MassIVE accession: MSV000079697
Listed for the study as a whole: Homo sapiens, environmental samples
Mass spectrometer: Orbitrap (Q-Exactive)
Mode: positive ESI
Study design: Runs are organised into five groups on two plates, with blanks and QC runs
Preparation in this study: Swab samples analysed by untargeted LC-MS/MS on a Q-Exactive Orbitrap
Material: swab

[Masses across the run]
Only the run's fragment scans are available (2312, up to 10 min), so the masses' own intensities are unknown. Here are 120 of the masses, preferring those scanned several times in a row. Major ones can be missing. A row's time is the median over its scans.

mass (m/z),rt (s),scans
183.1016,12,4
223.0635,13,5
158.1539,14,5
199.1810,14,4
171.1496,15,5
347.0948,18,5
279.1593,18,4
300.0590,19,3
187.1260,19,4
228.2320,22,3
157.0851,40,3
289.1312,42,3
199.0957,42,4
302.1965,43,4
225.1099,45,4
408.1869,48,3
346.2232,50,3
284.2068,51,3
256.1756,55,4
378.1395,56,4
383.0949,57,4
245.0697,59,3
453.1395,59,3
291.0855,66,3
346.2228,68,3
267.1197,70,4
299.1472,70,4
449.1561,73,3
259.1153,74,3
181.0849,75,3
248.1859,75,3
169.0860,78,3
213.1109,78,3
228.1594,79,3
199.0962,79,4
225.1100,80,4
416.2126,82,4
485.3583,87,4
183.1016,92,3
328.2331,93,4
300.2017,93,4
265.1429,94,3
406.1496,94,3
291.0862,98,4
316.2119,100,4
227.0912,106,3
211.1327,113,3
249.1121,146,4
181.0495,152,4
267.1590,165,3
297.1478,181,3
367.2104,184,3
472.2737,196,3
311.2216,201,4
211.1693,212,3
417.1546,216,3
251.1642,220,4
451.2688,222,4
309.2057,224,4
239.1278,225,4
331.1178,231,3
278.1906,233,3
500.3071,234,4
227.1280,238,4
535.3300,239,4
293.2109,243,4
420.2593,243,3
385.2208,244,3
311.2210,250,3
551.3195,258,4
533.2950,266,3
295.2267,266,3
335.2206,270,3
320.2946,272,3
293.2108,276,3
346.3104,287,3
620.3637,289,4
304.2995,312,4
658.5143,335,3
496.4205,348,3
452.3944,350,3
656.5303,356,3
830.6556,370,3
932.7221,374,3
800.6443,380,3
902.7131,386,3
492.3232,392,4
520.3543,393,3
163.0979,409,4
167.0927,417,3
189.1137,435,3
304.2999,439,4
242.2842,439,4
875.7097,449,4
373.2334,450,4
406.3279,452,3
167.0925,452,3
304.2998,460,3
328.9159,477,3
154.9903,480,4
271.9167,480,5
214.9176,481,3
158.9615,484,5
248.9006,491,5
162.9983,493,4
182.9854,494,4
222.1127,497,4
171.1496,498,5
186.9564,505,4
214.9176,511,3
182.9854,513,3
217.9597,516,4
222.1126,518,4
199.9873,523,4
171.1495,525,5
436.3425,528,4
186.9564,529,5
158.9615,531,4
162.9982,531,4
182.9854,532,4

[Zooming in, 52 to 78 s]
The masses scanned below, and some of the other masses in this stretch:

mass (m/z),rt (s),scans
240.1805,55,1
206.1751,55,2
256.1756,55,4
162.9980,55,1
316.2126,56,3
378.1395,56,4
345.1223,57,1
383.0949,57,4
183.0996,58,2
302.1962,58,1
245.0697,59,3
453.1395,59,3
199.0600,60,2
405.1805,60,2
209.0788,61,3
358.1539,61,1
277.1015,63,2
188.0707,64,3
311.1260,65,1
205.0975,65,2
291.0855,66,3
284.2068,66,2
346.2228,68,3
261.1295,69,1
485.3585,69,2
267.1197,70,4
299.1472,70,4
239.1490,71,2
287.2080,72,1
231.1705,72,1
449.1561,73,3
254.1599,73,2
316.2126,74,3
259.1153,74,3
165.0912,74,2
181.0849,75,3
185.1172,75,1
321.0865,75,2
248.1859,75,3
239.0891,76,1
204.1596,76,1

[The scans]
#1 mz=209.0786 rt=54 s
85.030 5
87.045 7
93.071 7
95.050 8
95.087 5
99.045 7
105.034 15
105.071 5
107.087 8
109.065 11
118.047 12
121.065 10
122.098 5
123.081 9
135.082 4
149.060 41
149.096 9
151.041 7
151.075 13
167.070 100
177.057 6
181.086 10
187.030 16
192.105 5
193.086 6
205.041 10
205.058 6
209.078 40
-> Tentative composition C9H14NaO4+. This scan alone may not settle the call. (p = 0.72).
Annotated peaks:
- 87.045: C4H7O2+
- 95.050: C6H7O+
- 99.045: C5H7O2+
- 105.034: C7H5O+
- 109.065: C7H9O+
- 121.065: C8H9O+
- 123.081: C8H11O+ loss of CH3NaO3
- 149.060: C9H9O2+
- 151.075: C9H11O2+
- 167.070: C9H11O3+
- 209.078: C9H14NaO4+ precursor

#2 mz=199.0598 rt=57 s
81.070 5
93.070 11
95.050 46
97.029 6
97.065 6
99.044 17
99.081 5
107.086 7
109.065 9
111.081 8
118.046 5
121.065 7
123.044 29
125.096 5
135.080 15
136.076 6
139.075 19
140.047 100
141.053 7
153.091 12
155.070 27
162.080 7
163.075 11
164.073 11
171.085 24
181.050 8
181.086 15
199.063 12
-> Ion formula C9H11O5+; adduct and structure open. (p = 1.00). Likely class: Benzene and substituted derivatives.
Annotated peaks:
- 81.070: C6H9+
- 93.070: C7H9+
- 95.050: C6H7O+
- 97.029: C5H5O2+
- 97.065: C6H9O+
- 99.044: C5H7O2+
- 99.081: C6H11O+ loss of C3O4
- 109.065: C7H9O+ loss of C2H2O4
- 111.081: C7H11O+ loss of C2O4
- 121.065: C8H9O+ loss of CH2O4
- 123.044: C7H7O2+ loss of C2H4O3
- 140.047: C7H8O3+•
- 155.070: C8H11O3+ loss of CO2
- 181.050: C9H9O4+ loss of H2O

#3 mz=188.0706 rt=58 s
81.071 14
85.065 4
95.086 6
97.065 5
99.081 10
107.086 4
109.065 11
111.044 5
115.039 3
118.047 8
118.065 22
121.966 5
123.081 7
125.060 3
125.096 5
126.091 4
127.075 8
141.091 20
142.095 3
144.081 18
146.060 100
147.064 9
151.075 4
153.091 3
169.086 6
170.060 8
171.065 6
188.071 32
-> Ion formula C11H10NO2+; adduct and structure open. (p = 1.00).
Annotated peaks:
- 111.044: C6H7O2+ loss of C5H3N
- 118.065: C8H8N+ loss of C3H2O2
- 144.081: C10H10N+ loss of CO2
- 146.060: C9H8NO+ loss of C2H2O
- 170.060: C11H8NO+ loss of H2O
- 188.071: C11H10NO2+ precursor

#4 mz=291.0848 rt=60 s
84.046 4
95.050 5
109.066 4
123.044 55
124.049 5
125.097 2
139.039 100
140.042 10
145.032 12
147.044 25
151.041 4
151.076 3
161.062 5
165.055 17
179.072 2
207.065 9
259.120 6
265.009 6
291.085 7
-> Tentative composition C15H15O6+. (p = 0.80).
Annotated peaks:
- 123.044: C7H7O2+
- 139.039: C7H7O3+
- 147.044: C9H7O2+
- 165.055: C9H9O3+
- 207.065: C11H11O4+ loss of C4H4O2
- 291.085: C15H15O6+ precursor

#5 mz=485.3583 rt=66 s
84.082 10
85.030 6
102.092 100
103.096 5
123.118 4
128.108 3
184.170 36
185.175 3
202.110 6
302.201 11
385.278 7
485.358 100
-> C26H49N2O6+; most likely C26H48N2O6 as [M+H]+. No structure assigned. This scan alone may not settle the call. (p = 0.71).
Annotated peaks:
- 102.092: C5H12NO+
- 184.170: C11H22NO+
- 485.358: C26H49N2O6+ precursor
Chance of each structure for C26H48N2O6 [M+H]+:
- CC1(C)CC(OC(=O)CCC(=O)OC2CC(C)(C)N(CCO)C(C)(C)C2)CC(C)(C)N1CCO (0.18)
- CC(O)N1C(C)(C)CC(OC(=O)CCC(=O)OC2CC(C)(C)N(C(C)O)C(C)(C)C2)CC1(C)C (0.04)
- something else (0.78)

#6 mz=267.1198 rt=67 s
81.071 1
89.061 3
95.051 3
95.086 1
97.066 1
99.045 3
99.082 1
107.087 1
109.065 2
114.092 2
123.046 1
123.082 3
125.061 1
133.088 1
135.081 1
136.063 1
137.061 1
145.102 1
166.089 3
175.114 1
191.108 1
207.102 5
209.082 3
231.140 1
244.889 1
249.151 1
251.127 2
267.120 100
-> Tentative composition C12H20NaO5+. This scan alone may not settle the call.

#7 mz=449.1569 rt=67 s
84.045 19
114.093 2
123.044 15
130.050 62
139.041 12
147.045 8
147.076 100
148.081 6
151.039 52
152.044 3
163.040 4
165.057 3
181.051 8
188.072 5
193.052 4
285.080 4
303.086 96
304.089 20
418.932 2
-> C21H25N2O9+; most likely C21H24N2O9 as [M+H]+. No structure assigned. (p = 0.88).
Annotated peaks:
- 84.045: C4H6NO+
- 123.044: C7H7O2+
- 130.050: C5H8NO3+
- 147.076: C5H11N2O3+
- 151.039: C8H7O3+
- 303.086: C16H15O6+
Chance of each structure for C21H24N2O9 [M+H]+:
- NC(=O)CCC(NCc1c(O)cc(O)c2c1OC(c1ccc(O)c(O)c1)C(O)C2)C(=O)O (in silico) (0.15)
- something else (0.85)

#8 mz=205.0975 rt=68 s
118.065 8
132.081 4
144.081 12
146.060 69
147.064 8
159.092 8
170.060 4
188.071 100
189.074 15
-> Level 2: Tryptophan | C11H12N2O2 | [M+H]+ | NC(Cc1c[nH]c2ccccc12)C(=O)O The spectrum does not separate it from O=C(O)CNCc1c[nH]c2ccccc12. Class: Organoheterocyclic compounds > Indoles and derivatives.
Annotated peaks:
- 118.065: C8H8N+ loss of C3H5NO2
- 132.081: C9H10N+ loss of C2H3NO2
- 144.081: C10H10N+ loss of CH3NO2
- 146.060: C9H8NO+ loss of C2H5NO
- 159.092: C10H11N2+ loss of CH2O2
- 170.060: C11H8NO+ loss of H2O + NH3
- 188.071: C11H10NO2+ loss of NH3

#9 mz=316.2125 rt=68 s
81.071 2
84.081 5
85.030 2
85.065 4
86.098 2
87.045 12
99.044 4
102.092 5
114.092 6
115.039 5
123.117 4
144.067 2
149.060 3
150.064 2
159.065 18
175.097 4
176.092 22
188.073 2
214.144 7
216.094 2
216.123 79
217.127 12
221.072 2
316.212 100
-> [M+H]+ of C16H29NO5; best candidate, uncertain: COC(=O)CCC(=O)OCCN1C(C)(C)CC(O)CC1(C)C. (p = 0.63).
Annotated peaks:
- 84.081: C5H10N+
- 85.065: C5H9O+
- 87.045: C4H7O2+
- 99.044: C5H7O2+
- 102.092: C5H12NO+
- 114.092: C6H12NO+
- 115.039: C5H7O3+
- 123.117: C9H15+
- 149.060: C9H9O2+
- 159.065: C7H11O4+
- 175.097: C8H15O4+
- 176.092: C7H14NO4+
- 214.144: C11H20NO3+
- 216.123: C10H18NO4+
- 316.212: C16H30NO5+ precursor
Chance of each structure for C16H29NO5 [M+H]+:
- COC(=O)CCC(=O)OCCN1C(C)(C)CC(O)CC1(C)C (0.63)
- C=C(CC(=O)OC)OOCCN1C(C)(C)CC(O)CC1(C)C (0.06)
- COC(=O)CCC(=O)OCCN1C(C)(C)CCC(O)C1(C)C (0.03)
- something else (0.28)

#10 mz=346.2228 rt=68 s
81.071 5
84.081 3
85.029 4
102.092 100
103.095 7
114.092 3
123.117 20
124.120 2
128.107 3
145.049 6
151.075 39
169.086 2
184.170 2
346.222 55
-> C17H32NO6+; most likely C17H31NO6 as [M+H]+. No structure assigned. This scan alone may not settle the call. (p = 0.91).
Annotated peaks:
- 81.071: C6H9+
- 85.029: C4H5O2+
- 102.092: C5H12NO+
- 123.117: C9H15+
- 145.049: C6H9O4+
- 151.075: C9H11O2+
- 346.222: C17H32NO6+ precursor
Chance of each structure for C17H31NO6 [M+H]+:
- CC1(C)CC(OC(=O)CCC(=O)OCCO)CC(C)(C)N1CCO (in silico) (0.14)
- CC1(C)CC(OCCOC(=O)CCC(=O)O)CC(C)(C)N1CCO (in silico) (0.05)
- something else (0.81)

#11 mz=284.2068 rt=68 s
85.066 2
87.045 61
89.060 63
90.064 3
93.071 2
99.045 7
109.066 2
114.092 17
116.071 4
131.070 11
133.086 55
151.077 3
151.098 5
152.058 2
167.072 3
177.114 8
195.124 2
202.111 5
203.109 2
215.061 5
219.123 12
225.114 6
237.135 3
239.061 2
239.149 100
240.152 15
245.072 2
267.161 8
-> Tentative composition C12H30NO6+. (p = 0.63).
Annotated peaks:
- 87.045: C4H7O2+
- 89.060: C4H9O2+
- 131.070: C6H11O3+
- 239.149: C10H23O6+ loss of C2H7N
Chance of each structure for C12H26O6 [M+NH4]+:
- 3,6,9,12,15-Pentaoxaheptadecan-1-ol, CCOCCOCCOCCOCCOCCO (0.18)
- CCOC(COCCOCCOCCO)OCC (in silico) (0.03)
- something else (0.79)

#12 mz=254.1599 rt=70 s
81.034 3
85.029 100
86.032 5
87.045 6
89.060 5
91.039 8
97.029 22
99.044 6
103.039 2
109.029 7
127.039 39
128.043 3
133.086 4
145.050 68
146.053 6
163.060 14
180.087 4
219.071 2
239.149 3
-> C10H24NO6+; most likely C10H20O6 as [M+NH4]+. No structure assigned. (p = 0.97).
Annotated peaks:
- 85.029: C4H5O2+
- 87.045: C4H7O2+
- 89.060: C4H9O2+
- 91.039: C3H7O3+
- 97.029: C5H5O2+
- 99.044: C5H7O2+
- 109.029: C6H5O2+
- 127.039: C6H7O3+
Chance of each structure for C10H20O6 [M+NH4]+:
- Butyl-a-glucopyranoside, CCCCOC1OC(CO)C(O)C(O)C1O (0.29)
- 2-butan-2-yloxy-6-(hydroxymethyl)oxane-3,4,5-triol, CCC(C)OC1OC(CO)C(O)C(O)C1O (0.09)
- 2-(hydroxymethyl)-6-(2-methylpropoxy)oxane-3,4,5-triol, CC(C)COC1OC(CO)C(O)C(O)C1O (0.07)
- n-butyl-beta-d-fructopyranoside, CCCCOC1(CO)OCC(O)C(O)C1O (0.03)
- something else (0.52)

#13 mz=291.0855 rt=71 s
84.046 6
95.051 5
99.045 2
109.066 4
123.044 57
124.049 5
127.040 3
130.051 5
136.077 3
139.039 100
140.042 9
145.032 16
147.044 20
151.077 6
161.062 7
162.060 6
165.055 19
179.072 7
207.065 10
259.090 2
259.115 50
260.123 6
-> [M+H]+ of C15H14O6; best candidate, uncertain: epicatechin, Oc1cc(O)c2c(c1)OC(c1ccc(O)c(O)c1)C(O)C2. This scan alone may not settle the call. (p = 0.56).
Annotated peaks:
- 123.044: C7H7O2+
- 139.039: C7H7O3+
- 147.044: C9H7O2+
- 165.055: C9H9O3+
- 207.065: C11H11O4+ loss of C4H4O2
Chance of each structure for C15H14O6 [M+H]+:
- epicatechin, Oc1cc(O)c2c(c1)OC(c1ccc(O)c(O)c1)C(O)C2 (0.56)
- Oc1cc(O)c(CC2OC2c2ccc(O)c(O)c2)c(O)c1 (0.03)
- 2-(2,3-dihydroxyphenyl)-3,4-dihydro-2H-chromene-3,5,7-triol, Oc1cc(O)c2c(c1)OC(c1cccc(O)c1O)C(O)C2 (0.03)
- something else (0.38)

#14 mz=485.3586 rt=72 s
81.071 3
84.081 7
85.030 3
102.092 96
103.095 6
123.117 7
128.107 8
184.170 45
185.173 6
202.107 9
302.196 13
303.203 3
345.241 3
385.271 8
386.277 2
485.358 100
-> Likely CC1(C)CC(OC(=O)CCC(=O)OC2CC(C)(C)N(CCO)C(C)(C)C2)CC(C)(C)N1CCO (C26H48N2O6, [M+H]+). (p = 0.70).
Annotated peaks:
- 84.081: C5H10N+ tetrahydropyridinium (piperidine type)
- 102.092: C5H12NO+
- 123.117: C9H15+
- 128.107: C7H14NO+
- 184.170: C11H22NO+
- 202.107: C9H16NO4+
- 302.196: C15H28NO5+
- 385.271: C20H37N2O5+
- 485.358: C26H49N2O6+ precursor
Chance of each structure for C26H48N2O6 [M+H]+:
- CC1(C)CC(OC(=O)CCC(=O)OC2CC(C)(C)N(CCO)C(C)(C)C2)CC(C)(C)N1CCO (0.70)
- CCON1C(C)(C)CC(OC(=O)CCC(=O)OC2CC(C)(C)N(OCC)C(C)(C)C2)CC1(C)C (0.04)
- something else (0.26)

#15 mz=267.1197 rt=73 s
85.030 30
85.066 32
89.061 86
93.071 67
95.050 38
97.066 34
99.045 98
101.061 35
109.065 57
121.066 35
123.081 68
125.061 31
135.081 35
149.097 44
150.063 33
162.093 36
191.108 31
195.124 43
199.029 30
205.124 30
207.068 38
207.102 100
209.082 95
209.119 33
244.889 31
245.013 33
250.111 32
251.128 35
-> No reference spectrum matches. No confident formula. Small ions: 123.081 C8H11O+, 109.065 C7H9O+, 93.071 C7H9+.

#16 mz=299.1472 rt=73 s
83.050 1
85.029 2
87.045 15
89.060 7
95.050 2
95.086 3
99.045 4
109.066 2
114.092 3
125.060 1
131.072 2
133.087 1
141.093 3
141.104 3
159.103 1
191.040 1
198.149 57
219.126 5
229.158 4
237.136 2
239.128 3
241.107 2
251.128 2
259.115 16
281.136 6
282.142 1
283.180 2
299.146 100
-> Ion formula C13H24NaO6+; adduct and structure open. This scan alone may not settle the call.

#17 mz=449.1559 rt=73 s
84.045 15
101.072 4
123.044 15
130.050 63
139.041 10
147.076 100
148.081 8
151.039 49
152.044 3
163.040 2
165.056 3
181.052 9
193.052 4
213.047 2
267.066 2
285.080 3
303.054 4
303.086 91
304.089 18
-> C21H25N2O9+; most likely C21H24N2O9 as [M+H]+. No structure assigned. (p = 0.88).
Annotated peaks:
- 84.045: C4H6NO+
- 123.044: C7H7O2+
- 130.050: C5H8NO3+
- 147.076: C5H11N2O3+
- 151.039: C8H7O3+
- 303.086: C16H15O6+
Chance of each structure for C21H24N2O9 [M+H]+:
- NC(=O)CCC(NCc1c(O)cc(O)c2c1OC(c1ccc(O)c(O)c1)C(O)C2)C(=O)O (in silico) (0.15)
- something else (0.85)

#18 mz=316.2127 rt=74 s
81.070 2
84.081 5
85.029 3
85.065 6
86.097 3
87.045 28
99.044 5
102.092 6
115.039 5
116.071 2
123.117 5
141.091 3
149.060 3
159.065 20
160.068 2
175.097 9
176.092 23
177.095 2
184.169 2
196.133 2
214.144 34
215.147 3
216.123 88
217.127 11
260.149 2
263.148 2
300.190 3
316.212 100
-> Tentative composition C16H30NO5+. (p = 0.56).
Annotated peaks:
- 84.081: C5H10N+
- 85.065: C5H9O+
- 87.045: C4H7O2+
- 99.044: C5H7O2+
- 102.092: C5H12NO+
- 115.039: C5H7O3+
- 123.117: C9H15+
- 159.065: C7H11O4+
- 175.097: C8H15O4+
- 176.092: C7H14NO4+
- 214.144: C11H20NO3+
- 216.123: C10H18NO4+
- 316.212: C16H30NO5+ precursor
Chance of each structure for C16H29NO5 [M+H]+:
- COC(=O)CCC(=O)OCCN1C(C)(C)CC(O)CC1(C)C (0.18)
- C=C(CC(=O)OC)OOCCN1C(C)(C)CC(O)CC1(C)C (0.07)
- CC1(C)CC(O)CC(C)(C)N1CCOC(=O)CCCC(=O)O (in silico) (0.04)
- something else (0.71)

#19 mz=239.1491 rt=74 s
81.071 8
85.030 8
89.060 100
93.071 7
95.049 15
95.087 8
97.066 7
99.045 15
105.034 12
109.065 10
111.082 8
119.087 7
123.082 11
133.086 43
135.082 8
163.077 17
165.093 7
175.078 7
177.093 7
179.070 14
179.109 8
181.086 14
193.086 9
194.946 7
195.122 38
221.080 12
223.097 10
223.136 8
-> Tentative composition C10H23O6+. (p = 0.60).
Annotated peaks:
- 89.060: C4H9O2+
- 95.049: C6H7O+
- 99.045: C5H7O2+
- 105.034: C7H5O+
- 109.065: C7H9O+
- 195.122: C8H19O5+ loss of C2H4O
Chance of each structure for C10H22O6 [M+H]+:
- pentaethylene glycol, OCCOCCOCCOCCOCCO (0.43)
- something else (0.57)

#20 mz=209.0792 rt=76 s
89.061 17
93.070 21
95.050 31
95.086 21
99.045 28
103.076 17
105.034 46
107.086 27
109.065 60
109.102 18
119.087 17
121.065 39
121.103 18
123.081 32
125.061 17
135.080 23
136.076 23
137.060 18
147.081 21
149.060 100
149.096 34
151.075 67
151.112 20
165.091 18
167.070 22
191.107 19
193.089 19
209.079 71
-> Tentative composition C9H14NaO4+. This scan alone may not settle the call. (p = 0.72).
Annotated peaks:
- 93.070: C7H9+
- 95.050: C6H7O+
- 95.086: C7H11+
- 99.045: C5H7O2+
- 103.076: C5H11O2+
- 105.034: C7H5O+
- 107.086: C8H11+
- 109.065: C7H9O+
- 121.065: C8H9O+
- 123.081: C8H11O+ loss of CH3NaO3
- 135.080: C9H11O+
- 137.060: C8H9O2+
- 149.060: C9H9O2+
- 151.075: C9H11O2+
- 167.070: C9H11O3+
- 209.079: C9H14NaO4+ precursor

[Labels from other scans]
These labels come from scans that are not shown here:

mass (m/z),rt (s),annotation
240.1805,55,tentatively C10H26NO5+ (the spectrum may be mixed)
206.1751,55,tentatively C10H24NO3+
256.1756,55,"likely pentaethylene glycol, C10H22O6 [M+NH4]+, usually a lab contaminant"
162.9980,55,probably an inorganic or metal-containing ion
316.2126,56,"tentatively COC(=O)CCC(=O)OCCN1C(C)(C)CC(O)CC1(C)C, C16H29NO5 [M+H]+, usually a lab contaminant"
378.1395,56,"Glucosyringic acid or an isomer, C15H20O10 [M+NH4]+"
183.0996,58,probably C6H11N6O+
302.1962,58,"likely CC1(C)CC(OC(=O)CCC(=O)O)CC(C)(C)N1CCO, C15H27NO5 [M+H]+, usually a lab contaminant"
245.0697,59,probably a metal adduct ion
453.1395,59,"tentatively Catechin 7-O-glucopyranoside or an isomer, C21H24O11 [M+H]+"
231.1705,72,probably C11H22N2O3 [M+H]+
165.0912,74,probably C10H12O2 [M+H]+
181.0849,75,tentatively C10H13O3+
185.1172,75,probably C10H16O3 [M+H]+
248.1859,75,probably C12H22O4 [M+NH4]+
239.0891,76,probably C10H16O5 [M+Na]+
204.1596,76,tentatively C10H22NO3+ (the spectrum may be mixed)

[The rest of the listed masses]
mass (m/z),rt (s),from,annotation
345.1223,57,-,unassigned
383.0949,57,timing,probably [M+Na]+ of the molecule that gives 378.1395 (Glucosyringic acid or an isomer)
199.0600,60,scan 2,C9H11O5+
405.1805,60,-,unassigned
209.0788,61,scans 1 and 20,tentatively C9H14NaO4+
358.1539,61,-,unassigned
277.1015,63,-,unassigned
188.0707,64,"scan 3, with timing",probably [M+H-NH3]+ of the molecule that gives 205.0975 (putatively Tryptophan or an isomer)
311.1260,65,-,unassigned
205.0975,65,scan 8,"putatively Tryptophan or an isomer, C11H12N2O2 [M+H]+"
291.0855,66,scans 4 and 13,"tentatively epicatechin, C15H14O6 [M+H]+"
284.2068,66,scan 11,tentatively C12H30NO6+
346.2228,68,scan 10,probably C17H31NO6 [M+H]+
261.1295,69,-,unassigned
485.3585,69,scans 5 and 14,"likely CC1(C)CC(OC(=O)CCC(=O)OC2CC(C)(C)N(CCO)C(C)(C)C2)CC(C)(C)N1CCO, C26H48N2O6 [M+H]+, usually a lab contaminant"
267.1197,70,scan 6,tentatively C12H20NaO5+
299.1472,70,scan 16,probably C13H24NaO6+
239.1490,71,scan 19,tentatively C10H23O6+
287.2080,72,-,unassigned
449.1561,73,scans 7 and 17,probably C21H24N2O9 [M+H]+
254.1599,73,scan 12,probably C10H20O6 [M+NH4]+
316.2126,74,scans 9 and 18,"tentatively COC(=O)CCC(=O)OCCN1C(C)(C)CC(O)CC1(C)C, C16H29NO5 [M+H]+, usually a lab contaminant"
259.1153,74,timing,probably [M+Na]+ of the molecule that gives 254.1599 (C10H20O6)
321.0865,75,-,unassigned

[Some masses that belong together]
- At 56 s, 2 masses probably come from one molecule, Glucosyringic acid or an isomer (C15H20O10): 378.1395 [M+NH4]+ and 383.0949 [M+Na]+.
- At 65 s, 2 masses probably come from one molecule, putatively Tryptophan or an isomer (C11H12N2O2): 205.0975 [M+H]+ and 188.0707 [M+H-NH3]+.
- At 73 s, 2 masses probably come from one molecule, C10H20O6: 254.1599 [M+NH4]+ and 259.1153 [M+Na]+.